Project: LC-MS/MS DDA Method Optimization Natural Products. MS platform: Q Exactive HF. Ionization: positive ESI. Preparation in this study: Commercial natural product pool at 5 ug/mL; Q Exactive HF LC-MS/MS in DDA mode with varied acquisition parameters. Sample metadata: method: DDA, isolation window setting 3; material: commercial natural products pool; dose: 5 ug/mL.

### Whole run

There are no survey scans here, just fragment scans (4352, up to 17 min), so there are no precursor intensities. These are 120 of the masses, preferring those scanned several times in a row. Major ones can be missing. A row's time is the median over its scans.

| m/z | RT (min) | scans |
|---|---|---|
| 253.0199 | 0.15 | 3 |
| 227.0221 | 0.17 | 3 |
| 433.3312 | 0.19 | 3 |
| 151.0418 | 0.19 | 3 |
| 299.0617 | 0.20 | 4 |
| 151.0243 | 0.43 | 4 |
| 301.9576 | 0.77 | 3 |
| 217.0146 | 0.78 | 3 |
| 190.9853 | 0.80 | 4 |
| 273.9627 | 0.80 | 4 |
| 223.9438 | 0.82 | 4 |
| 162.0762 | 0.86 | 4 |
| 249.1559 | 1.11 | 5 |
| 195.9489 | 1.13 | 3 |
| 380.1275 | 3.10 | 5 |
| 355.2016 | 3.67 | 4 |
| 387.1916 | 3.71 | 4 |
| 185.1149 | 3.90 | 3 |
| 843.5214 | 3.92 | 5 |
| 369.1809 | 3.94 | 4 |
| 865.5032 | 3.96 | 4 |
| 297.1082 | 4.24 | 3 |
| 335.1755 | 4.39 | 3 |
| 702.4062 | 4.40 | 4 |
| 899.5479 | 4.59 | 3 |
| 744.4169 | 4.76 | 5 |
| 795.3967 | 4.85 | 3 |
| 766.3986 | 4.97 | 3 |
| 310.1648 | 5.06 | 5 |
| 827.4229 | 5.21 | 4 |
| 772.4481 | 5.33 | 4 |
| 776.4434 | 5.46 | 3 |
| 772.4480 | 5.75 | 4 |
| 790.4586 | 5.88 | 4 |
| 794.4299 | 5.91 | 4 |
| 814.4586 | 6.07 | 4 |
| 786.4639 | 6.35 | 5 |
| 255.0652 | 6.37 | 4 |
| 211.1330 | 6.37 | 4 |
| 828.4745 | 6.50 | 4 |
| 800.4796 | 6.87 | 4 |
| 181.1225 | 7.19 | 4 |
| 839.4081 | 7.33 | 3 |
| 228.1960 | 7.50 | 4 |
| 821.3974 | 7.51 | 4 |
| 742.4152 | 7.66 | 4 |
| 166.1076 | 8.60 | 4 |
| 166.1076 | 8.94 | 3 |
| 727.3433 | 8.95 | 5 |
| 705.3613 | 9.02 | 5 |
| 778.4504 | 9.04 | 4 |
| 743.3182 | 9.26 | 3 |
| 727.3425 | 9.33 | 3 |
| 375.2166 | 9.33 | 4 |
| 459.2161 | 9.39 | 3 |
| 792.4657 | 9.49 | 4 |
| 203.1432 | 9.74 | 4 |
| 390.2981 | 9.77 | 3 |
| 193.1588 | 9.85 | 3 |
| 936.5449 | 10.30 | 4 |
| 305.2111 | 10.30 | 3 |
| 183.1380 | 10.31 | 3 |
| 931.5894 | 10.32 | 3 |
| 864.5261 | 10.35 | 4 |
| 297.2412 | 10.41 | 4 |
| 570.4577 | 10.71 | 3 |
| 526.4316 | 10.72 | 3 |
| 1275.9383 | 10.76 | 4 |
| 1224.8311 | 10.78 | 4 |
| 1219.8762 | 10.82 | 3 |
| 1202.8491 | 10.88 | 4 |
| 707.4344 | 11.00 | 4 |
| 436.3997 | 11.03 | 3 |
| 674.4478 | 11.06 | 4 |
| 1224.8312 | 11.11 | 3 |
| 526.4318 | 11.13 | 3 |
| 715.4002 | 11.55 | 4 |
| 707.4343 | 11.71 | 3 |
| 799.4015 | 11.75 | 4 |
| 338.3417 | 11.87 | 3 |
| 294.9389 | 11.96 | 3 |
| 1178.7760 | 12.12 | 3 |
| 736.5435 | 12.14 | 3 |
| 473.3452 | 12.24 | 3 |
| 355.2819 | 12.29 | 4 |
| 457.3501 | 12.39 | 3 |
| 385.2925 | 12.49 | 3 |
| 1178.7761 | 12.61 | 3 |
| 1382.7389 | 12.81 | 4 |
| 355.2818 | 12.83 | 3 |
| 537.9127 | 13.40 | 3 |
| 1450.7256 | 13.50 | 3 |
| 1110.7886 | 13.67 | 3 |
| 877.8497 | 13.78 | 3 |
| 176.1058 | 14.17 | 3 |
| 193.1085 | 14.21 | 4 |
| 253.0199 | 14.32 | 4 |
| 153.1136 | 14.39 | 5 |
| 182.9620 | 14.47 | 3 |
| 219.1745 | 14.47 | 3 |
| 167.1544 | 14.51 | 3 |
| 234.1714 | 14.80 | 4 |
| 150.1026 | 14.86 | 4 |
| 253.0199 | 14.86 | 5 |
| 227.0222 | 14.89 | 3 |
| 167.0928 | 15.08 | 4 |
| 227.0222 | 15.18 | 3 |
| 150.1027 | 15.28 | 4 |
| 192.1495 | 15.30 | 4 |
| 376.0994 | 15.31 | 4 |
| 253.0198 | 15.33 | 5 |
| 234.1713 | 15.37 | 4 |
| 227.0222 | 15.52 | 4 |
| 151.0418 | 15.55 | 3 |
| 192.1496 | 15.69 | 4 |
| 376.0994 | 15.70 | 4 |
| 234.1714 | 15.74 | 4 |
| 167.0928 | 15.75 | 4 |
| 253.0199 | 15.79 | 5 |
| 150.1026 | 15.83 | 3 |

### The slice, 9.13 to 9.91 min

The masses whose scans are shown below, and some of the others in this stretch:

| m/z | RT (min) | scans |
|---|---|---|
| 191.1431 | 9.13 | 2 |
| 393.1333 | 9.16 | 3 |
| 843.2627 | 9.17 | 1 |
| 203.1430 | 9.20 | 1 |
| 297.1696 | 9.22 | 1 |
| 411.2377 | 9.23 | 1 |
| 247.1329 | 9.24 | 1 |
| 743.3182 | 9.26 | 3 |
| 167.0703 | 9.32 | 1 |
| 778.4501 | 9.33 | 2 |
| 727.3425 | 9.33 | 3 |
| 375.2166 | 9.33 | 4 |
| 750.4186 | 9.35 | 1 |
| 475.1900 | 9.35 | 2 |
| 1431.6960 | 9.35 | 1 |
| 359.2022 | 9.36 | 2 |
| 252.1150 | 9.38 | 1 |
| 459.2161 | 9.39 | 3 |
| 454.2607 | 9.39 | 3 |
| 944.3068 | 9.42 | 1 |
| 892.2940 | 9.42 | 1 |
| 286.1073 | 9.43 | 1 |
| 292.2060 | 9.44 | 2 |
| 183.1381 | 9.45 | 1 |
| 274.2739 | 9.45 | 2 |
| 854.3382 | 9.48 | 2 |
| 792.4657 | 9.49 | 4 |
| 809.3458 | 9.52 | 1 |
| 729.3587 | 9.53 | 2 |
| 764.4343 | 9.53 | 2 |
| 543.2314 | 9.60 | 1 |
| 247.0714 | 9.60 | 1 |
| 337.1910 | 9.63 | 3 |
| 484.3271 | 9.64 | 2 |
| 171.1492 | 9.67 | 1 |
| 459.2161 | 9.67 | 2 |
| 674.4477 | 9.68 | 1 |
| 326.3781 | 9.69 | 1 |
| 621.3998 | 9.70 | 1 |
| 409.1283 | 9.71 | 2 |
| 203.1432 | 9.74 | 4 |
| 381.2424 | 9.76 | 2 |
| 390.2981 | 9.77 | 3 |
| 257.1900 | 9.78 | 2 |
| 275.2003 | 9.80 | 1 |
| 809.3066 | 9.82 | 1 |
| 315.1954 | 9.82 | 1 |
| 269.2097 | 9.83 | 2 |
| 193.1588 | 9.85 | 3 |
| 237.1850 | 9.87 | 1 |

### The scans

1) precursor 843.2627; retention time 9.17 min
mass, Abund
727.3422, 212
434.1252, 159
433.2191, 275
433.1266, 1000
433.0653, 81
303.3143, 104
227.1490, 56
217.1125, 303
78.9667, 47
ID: Tentative composition C46H44NaO14+.

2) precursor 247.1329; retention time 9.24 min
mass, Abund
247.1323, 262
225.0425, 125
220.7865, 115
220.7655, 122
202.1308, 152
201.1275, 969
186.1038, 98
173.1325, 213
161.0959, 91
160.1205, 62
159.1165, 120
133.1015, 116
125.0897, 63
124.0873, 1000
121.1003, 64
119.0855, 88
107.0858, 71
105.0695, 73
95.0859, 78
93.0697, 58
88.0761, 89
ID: Composition C15H19O3+; not identified further.

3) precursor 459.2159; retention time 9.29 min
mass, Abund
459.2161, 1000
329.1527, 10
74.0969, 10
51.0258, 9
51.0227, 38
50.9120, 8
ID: Small ions: 74.0969 C4H12N+, 51.0227 C4H3+. Formula candidates: C21H35N2O7S+, score 0.37. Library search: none.

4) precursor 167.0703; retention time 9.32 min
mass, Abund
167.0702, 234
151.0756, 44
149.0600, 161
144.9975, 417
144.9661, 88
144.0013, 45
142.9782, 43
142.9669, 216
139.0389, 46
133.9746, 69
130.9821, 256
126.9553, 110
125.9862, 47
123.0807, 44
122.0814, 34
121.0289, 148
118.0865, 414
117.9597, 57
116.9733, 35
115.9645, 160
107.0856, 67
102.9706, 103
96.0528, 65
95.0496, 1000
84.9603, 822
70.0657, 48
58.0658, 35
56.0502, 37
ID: Tentatively 4-ethoxybenzoic acid, CCOc1ccc(C(=O)O)cc1 or a related isomer (C9H10O3, [M+H]+). Some main peaks are unassigned, so the spectrum may be mixed.

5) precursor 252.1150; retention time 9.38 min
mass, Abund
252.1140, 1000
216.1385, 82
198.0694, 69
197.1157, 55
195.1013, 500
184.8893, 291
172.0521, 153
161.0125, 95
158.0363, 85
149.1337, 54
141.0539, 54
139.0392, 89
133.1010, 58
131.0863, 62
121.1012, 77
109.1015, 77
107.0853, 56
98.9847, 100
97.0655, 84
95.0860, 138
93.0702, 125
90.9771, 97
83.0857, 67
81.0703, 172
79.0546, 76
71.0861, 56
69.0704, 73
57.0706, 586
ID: Mass differences fit HCl to 216.1385. Small ions: 133.1010 C10H13+, 121.1012 C9H13+, 109.1015 C8H13+, 107.0853 C8H11+, 95.0860 C7H11+, 93.0702 C7H9+, 83.0857 C6H11+, 81.0703 C6H9+, 79.0546 C6H7+, 71.0861 C5H11+, 69.0704 C5H9+. No formula scored well. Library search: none.

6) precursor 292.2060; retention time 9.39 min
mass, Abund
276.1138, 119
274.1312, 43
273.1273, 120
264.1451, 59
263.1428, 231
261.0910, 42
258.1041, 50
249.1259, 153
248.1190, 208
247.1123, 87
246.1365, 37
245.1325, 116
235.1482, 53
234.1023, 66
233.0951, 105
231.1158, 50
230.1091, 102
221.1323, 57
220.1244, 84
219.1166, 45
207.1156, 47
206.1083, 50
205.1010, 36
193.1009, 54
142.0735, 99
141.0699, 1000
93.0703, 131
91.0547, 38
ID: Composition C21H26N+; not identified further.

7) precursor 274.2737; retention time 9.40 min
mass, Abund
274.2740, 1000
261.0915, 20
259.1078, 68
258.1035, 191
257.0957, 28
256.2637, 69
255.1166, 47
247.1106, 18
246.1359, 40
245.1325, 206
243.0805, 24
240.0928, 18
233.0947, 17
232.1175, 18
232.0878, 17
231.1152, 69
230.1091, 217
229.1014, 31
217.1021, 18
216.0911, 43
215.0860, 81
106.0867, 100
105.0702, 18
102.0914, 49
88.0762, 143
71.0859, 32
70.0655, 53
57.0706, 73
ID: Composition C16H36NO2+; not identified further.

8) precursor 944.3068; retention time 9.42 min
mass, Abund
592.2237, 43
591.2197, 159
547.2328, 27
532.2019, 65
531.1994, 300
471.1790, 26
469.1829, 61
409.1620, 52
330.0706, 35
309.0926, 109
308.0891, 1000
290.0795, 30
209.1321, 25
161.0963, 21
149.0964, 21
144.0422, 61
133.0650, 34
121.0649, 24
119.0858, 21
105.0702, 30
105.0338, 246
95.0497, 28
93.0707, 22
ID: Tentative composition C48H50F3NNaO14+. Confidence 0.71.
Assigned peaks:
m/z 144.0422 C7H7NNaO+
Ranked candidates for C48H50F3NO14 [M+Na]+:
CC(=O)OC1C(=O)C2(C)C(O)CC3OCC3(OC(C)=O)C2C(OC(=O)c2ccccc2)C2(O)CC(OC(=O)C(O)C(NC(=O)c3ccccc3)c3ccc(C(F)(F)F)cc3)C(C)=C1C2(C)C: 0.28
CC(=O)OC1C(=O)C2(C)C(O)CC3OCC3(OC(C)=O)C2C(OC(=O)c2ccccc2)C2C(O)C(OC(=O)C(O)C(NC(=O)c3ccccc3)c3ccc(C(F)(F)F)cc3)C(C)=C1C2(C)C: 0.03
none of these: 0.69

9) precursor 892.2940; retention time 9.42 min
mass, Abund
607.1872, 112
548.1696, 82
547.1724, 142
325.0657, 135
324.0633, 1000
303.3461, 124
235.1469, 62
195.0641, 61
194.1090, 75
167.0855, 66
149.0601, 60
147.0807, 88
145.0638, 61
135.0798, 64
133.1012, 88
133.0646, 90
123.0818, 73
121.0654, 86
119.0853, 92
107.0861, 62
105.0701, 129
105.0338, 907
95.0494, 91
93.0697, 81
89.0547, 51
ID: Tentative composition C47H51KNO14+. Confidence 0.69.
Assigned peaks:
m/z 548.1696 C28H31KNO8+
m/z 547.1724 C29H32KO8+
m/z 324.0633 C16H15KNO4+
m/z 235.1469 C13H24KO+
m/z 167.0855 C13H11+
m/z 149.0601 C9H9O2+
m/z 147.0807 C10H11O+
m/z 135.0798 C9H11O+
m/z 133.1012 C10H13+
m/z 133.0646 C9H9O+
m/z 121.0654 C8H9O+
m/z 119.0853 C9H11+
m/z 107.0861 C8H11+
m/z 105.0701 C8H9+
m/z 105.0338 C7H5O+
m/z 95.0494 C6H7O+
m/z 93.0697 C7H9+

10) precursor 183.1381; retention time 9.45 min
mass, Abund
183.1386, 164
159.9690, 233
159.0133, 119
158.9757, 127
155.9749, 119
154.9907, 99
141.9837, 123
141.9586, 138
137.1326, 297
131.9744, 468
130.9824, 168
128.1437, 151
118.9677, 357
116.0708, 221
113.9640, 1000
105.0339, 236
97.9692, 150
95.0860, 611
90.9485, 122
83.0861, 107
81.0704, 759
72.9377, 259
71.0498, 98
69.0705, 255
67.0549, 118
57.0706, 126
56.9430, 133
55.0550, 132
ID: Tentative composition C11H19O2+. A better scan would help confirm this. Some main peaks are unassigned, so the spectrum may be mixed.

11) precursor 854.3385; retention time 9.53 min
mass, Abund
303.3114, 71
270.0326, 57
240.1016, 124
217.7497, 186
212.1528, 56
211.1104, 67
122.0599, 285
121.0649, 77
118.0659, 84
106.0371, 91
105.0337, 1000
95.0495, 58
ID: [M+H]+ of C47H51NO14: Paclitaxel, CC(=O)OC1C(=O)C2(C)C(O)CC3OCC3(OC(C)=O)C2C(OC(=O)c2ccccc2)C2(O)CC(OC(=O)C(O)C(NC(=O)c3ccccc3)c3ccccc3)C(C)=C1C2(C)C, or an isomer much like it. Confidence 0.97. Class: Prenol lipids.
Assigned peaks:
m/z 240.1016 C15H14NO2+
m/z 122.0599 C7H8NO+
m/z 121.0649 C8H9O+
m/z 118.0659 C8H8N+
m/z 105.0337 C7H5O+
m/z 95.0495 C6H7O+
Ranked candidates for C47H51NO14 [M+H]+:
Paclitaxel, CC(=O)OC1C(=O)C2(C)C(O)CC3OCC3(OC(C)=O)C2C(OC(=O)c2ccccc2)C2(O)CC(OC(=O)C(O)C(NC(=O)c3ccccc3)c3ccccc3)C(C)=C1C2(C)C: 0.17
CC(=O)OC1C(=O)C2(C)C(O)CC3OCC3(OC(=O)c3ccccc3)C2C(OC(C)=O)C2(O)CC(OC(=O)C(O)C(NC(=O)c3ccccc3)c3ccccc3)C(C)=C1C2(C)C: 0.05
CC(=O)OC1C(=O)C2(C)C(O)CC(OC(C)=O)C3(CO3)C2C(OC(=O)c2ccccc2)C2(O)CC(OC(=O)C(O)C(NC(=O)c3ccccc3)c3ccccc3)C(C)=C1C2(C)C: 0.05
COC(=O)C12COC1CC(O)C1(C)C(=O)C(OC(C)=O)C3=C(C)C(OC(=O)C(O)C(NC(=O)c4ccccc4)c4ccccc4)CC(O)(C(OC(=O)c4ccccc4)C12)C3(C)C: 0.04
C=C(C)C12CC(OC(=O)C(O)C(NC(=O)c3ccccc3)c3ccccc3)C(C)=C1C(OC(C)=O)C(=O)C1(C)C(O)CC(O)C(O)(COC(C)=O)C1C2OC(=O)c1ccccc1: 0.04
none of these: 0.65

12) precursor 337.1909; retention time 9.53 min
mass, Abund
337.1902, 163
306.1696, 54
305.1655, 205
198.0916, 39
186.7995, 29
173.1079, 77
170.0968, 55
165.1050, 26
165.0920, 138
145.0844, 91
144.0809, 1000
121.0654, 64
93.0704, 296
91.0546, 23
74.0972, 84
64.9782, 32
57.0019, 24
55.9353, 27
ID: [M+H]+ of C21H24N2O2. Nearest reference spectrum Catharanthine, CCC1=CC2CN3CCc4c([nH]c5ccccc45)C(C(=O)OC)(C2)C13; the fit is partial, so an isomer is as likely.
Assigned peaks:
m/z 337.1902 C21H25N2O2+ precursor
m/z 173.1079 C11H13N2+ (loss of C10H12O2)
m/z 165.0920 C10H13O2+ (loss of C11H12N2)
m/z 144.0809 C10H10N+ (loss of C11H15NO2)
m/z 93.0704 C7H9+

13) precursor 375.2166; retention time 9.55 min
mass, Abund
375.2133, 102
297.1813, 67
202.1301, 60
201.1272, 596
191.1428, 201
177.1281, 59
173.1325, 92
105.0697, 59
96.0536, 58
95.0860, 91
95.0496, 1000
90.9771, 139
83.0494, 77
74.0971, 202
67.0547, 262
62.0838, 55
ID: Composition C22H31O5+; not identified further. Confidence 1.00. Class: Prenol lipids.
Assigned peaks:
m/z 375.2133 C22H31O5+ precursor
m/z 201.1272 C14H17O+ (loss of C8H14O4)
m/z 191.1428 C13H19O+ (loss of C9H12O4)
m/z 177.1281 C12H17O+ (loss of C10H14O4)
m/z 173.1325 C13H17+
m/z 105.0697 C8H9+
m/z 95.0860 C7H11+
m/z 95.0496 C6H7O+
m/z 83.0494 C5H7O+
m/z 67.0547 C5H7+

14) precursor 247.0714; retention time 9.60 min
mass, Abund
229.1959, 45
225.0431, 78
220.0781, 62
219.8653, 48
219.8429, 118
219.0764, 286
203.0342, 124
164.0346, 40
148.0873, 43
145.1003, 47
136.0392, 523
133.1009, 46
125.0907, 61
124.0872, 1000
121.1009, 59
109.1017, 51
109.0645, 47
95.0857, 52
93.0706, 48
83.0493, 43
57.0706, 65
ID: Tentative composition C12H11N2O4+. This ion alone may not settle the call.

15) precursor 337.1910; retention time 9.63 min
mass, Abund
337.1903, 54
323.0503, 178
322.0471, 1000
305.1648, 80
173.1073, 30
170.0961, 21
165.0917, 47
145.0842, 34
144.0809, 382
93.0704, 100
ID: Composition C21H25N2O2+; not identified further.

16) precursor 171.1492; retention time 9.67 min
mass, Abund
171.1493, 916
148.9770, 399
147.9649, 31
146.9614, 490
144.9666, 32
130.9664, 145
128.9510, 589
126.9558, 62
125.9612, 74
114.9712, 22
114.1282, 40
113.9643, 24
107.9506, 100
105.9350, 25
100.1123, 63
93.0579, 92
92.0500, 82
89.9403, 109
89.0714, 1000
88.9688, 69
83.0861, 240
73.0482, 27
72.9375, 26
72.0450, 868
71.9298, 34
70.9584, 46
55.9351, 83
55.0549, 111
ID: Likely formula C9H18N2O ([M+H]+, ion C9H19N2O+). Confidence 0.96.
Assigned peaks:
m/z 171.1493 C9H19N2O+ precursor
m/z 114.1282 C7H16N+ (loss of C2H3NO)
m/z 100.1123 C6H14N+ (loss of C3H5NO)
m/z 92.0500 C6H6N+
m/z 89.0714 C3H9N2O+ (loss of C6H10)
m/z 83.0861 C6H11+ (loss of C3H8N2O)
m/z 72.0450 C3H6NO+ (loss of C6H13N)
m/z 55.0549 C4H7+ (loss of C5H12N2O)

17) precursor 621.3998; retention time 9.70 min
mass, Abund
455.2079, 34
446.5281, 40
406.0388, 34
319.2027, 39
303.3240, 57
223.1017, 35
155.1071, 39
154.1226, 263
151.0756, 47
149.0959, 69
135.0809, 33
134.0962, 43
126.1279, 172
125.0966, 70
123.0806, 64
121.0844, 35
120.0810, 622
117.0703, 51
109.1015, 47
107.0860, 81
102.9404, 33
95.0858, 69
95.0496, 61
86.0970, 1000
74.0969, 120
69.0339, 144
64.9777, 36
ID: Small ions: 154.1226 C9H16NO+, 149.0959 C10H13O+, 126.1279 C8H16N+, 125.0966 C8H13O+, 123.0806 C8H11O+, 120.0810 C8H10N+, 117.0703 C9H9+, 107.0860 C8H11+, 95.0858 C7H11+, 95.0496 C6H7O+, 86.0970 C5H12N+, 74.0969 C4H12N+, 69.0339 C4H5O+. No formula scored well. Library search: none.

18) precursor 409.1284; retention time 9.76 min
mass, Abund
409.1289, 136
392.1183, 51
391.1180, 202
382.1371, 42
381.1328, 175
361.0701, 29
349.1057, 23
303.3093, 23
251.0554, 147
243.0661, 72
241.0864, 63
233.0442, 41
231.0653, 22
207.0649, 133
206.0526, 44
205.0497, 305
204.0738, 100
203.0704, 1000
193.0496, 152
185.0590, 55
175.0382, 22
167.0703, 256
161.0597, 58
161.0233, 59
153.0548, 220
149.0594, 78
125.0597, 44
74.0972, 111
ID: Likely formula C23H20O7 ([M+H]+, ion C23H21O7+). Confidence 0.97.
Assigned peaks:
m/z 409.1289 C23H21O7+ precursor
m/z 391.1180 C23H19O6+ (loss of H2O)
m/z 251.0554 C12H11O6+ (loss of C11H10O)
m/z 243.0661 C14H11O4+ (loss of C9H10O3)
m/z 241.0864 C15H13O3+ (loss of C8H8O4)
m/z 233.0442 C12H9O5+ (loss of C11H12O2)
m/z 207.0649 C11H11O4+
m/z 205.0497 C11H9O4+
m/z 203.0704 C12H11O3+
m/z 193.0496 C10H9O4+
m/z 167.0703 C9H11O3+
m/z 161.0597 C10H9O2+
m/z 161.0233 C9H5O3+
m/z 153.0548 C8H9O3+
m/z 149.0594 C9H9O2+
m/z 125.0597 C7H9O2+
Ranked candidates for C23H20O7 [M+H]+:
COc1cc2c(cc1OC)C1C(=O)c3ccc4c(c3OC1C(=O)O2)C=CC(C)(C)O4: 0.17
COc1cc2c(cc1OC)C(=O)C1(CO2)Oc2c(ccc3c2C=CC(C)(C)O3)C1=O: 0.15
COc1cc2c(cc1OC)OC(=O)C1(C2)Oc2c(ccc3c2C=CC(C)(C)O3)C1=O (in silico): 0.07
C=C(C)C1Cc2c(ccc3c2OC2(COc4cc(OC)c(OC)cc4C2=O)C3=O)O1: 0.04
none of these: 0.57

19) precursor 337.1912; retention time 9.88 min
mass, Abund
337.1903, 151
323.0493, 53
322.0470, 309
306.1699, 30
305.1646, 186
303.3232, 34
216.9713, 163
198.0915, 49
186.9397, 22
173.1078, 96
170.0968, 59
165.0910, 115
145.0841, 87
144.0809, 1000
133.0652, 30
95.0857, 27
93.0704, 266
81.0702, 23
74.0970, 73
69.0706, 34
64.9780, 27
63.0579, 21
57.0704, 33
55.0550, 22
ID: Composition C21H25N2O2+; not identified further. Confidence 1.00.
Assigned peaks:
m/z 337.1903 C21H25N2O2+ precursor
m/z 305.1646 C20H21N2O+ (loss of CH4O)
m/z 198.0915 C13H12NO+ (loss of C8H13NO)
m/z 173.1078 C11H13N2+ (loss of C10H12O2)
m/z 170.0968 C12H12N+ (loss of C9H13NO2)
m/z 165.0910 C10H13O2+ (loss of C11H12N2)
m/z 144.0809 C10H10N+ (loss of C11H15NO2)
m/z 93.0704 C7H9+
m/z 74.0970 C4H12N+

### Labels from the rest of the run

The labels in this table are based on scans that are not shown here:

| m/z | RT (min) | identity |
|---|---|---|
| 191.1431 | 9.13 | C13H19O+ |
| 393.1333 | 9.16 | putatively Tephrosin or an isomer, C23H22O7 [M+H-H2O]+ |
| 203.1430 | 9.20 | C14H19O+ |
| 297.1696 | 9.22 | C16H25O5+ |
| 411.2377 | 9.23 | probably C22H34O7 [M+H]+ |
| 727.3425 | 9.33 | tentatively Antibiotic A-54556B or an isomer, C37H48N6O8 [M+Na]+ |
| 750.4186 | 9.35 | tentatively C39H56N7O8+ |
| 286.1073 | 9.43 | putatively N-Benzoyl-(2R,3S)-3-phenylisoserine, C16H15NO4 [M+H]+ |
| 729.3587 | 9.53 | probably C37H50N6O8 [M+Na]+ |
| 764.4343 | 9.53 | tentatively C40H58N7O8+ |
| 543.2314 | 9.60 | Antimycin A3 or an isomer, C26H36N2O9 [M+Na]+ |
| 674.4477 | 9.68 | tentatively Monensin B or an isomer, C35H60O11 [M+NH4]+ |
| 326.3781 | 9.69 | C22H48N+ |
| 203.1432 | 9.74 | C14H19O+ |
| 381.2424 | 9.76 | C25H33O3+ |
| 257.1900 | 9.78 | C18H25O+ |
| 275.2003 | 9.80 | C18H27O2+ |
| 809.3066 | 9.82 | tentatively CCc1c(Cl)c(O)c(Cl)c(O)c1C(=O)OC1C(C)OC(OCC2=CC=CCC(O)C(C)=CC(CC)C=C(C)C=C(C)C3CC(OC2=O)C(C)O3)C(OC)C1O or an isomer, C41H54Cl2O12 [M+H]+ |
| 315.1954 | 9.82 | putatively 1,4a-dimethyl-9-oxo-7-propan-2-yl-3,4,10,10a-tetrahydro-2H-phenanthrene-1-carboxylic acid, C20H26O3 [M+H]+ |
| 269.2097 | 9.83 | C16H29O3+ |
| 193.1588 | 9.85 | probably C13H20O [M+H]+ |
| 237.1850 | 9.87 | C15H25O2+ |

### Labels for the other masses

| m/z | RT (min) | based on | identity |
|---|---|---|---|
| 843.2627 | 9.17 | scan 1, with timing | probably [2M+Na]+ of the molecule that gives 393.1333 (putatively Tephrosin or an isomer) |
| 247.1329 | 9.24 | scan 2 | probably C15H19O3+ |
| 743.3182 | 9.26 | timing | probably [M+K]+ of the molecule that gives 727.3425 (tentatively Antibiotic A-54556B or an isomer) |
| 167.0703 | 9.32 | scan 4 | tentatively 4-ethoxybenzoic acid or an isomer, C9H10O3 [M+H]+ (the spectrum may be mixed) |
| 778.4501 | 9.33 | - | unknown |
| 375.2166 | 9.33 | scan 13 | C22H31O5+ |
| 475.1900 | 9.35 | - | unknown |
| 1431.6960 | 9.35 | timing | probably [2M+Na]+ of the molecule that gives 727.3425 (tentatively Antibiotic A-54556B or an isomer) |
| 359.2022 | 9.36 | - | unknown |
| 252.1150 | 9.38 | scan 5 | unknown |
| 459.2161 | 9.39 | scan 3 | unknown |
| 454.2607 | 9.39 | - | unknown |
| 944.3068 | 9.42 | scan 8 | tentatively C48H50F3NNaO14+ |
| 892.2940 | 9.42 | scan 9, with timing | probably [M+K]+ of the molecule that gives 854.3382 (Paclitaxel or an isomer) |
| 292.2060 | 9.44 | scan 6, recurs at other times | probably C21H26N+ (perhaps background, or a peak's tail) |
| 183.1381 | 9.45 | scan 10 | tentatively C11H19O2+ (the spectrum may be mixed) |
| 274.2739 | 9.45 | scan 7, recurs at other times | probably C16H36NO2+ (perhaps background, or a peak's tail) |
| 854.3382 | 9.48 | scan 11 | Paclitaxel or an isomer, C47H51NO14 [M+H]+ |
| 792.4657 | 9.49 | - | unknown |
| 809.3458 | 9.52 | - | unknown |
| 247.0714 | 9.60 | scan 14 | tentatively C12H11N2O4+ |
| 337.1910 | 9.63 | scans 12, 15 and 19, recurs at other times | tentatively Catharanthine or an isomer, C21H24N2O2 [M+H]+ (perhaps background, or a peak's tail) |
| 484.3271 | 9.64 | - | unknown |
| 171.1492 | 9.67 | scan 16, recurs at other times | probably C9H18N2O [M+H]+ (perhaps background, or a peak's tail) |
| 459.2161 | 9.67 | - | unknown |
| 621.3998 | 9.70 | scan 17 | unknown |
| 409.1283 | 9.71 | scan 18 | probably C23H20O7 [M+H]+ |
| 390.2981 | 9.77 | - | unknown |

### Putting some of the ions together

- At 9.16 min, 2 masses probably come from one molecule, putatively Tephrosin or an isomer (C23H22O7): 393.1333 [M+H-H2O]+ and 843.2627 [2M+Na]+.
- At 9.33 min, 3 masses probably come from one molecule, tentatively Antibiotic A-54556B or an isomer (C37H48N6O8): 727.3425 [M+Na]+, 743.3182 [M+K]+ and 1431.6960 [2M+Na]+.
- At 9.48 min, 2 masses probably come from one molecule, Paclitaxel or an isomer (C47H51NO14): 854.3382 [M+H]+ and 892.2940 [M+K]+.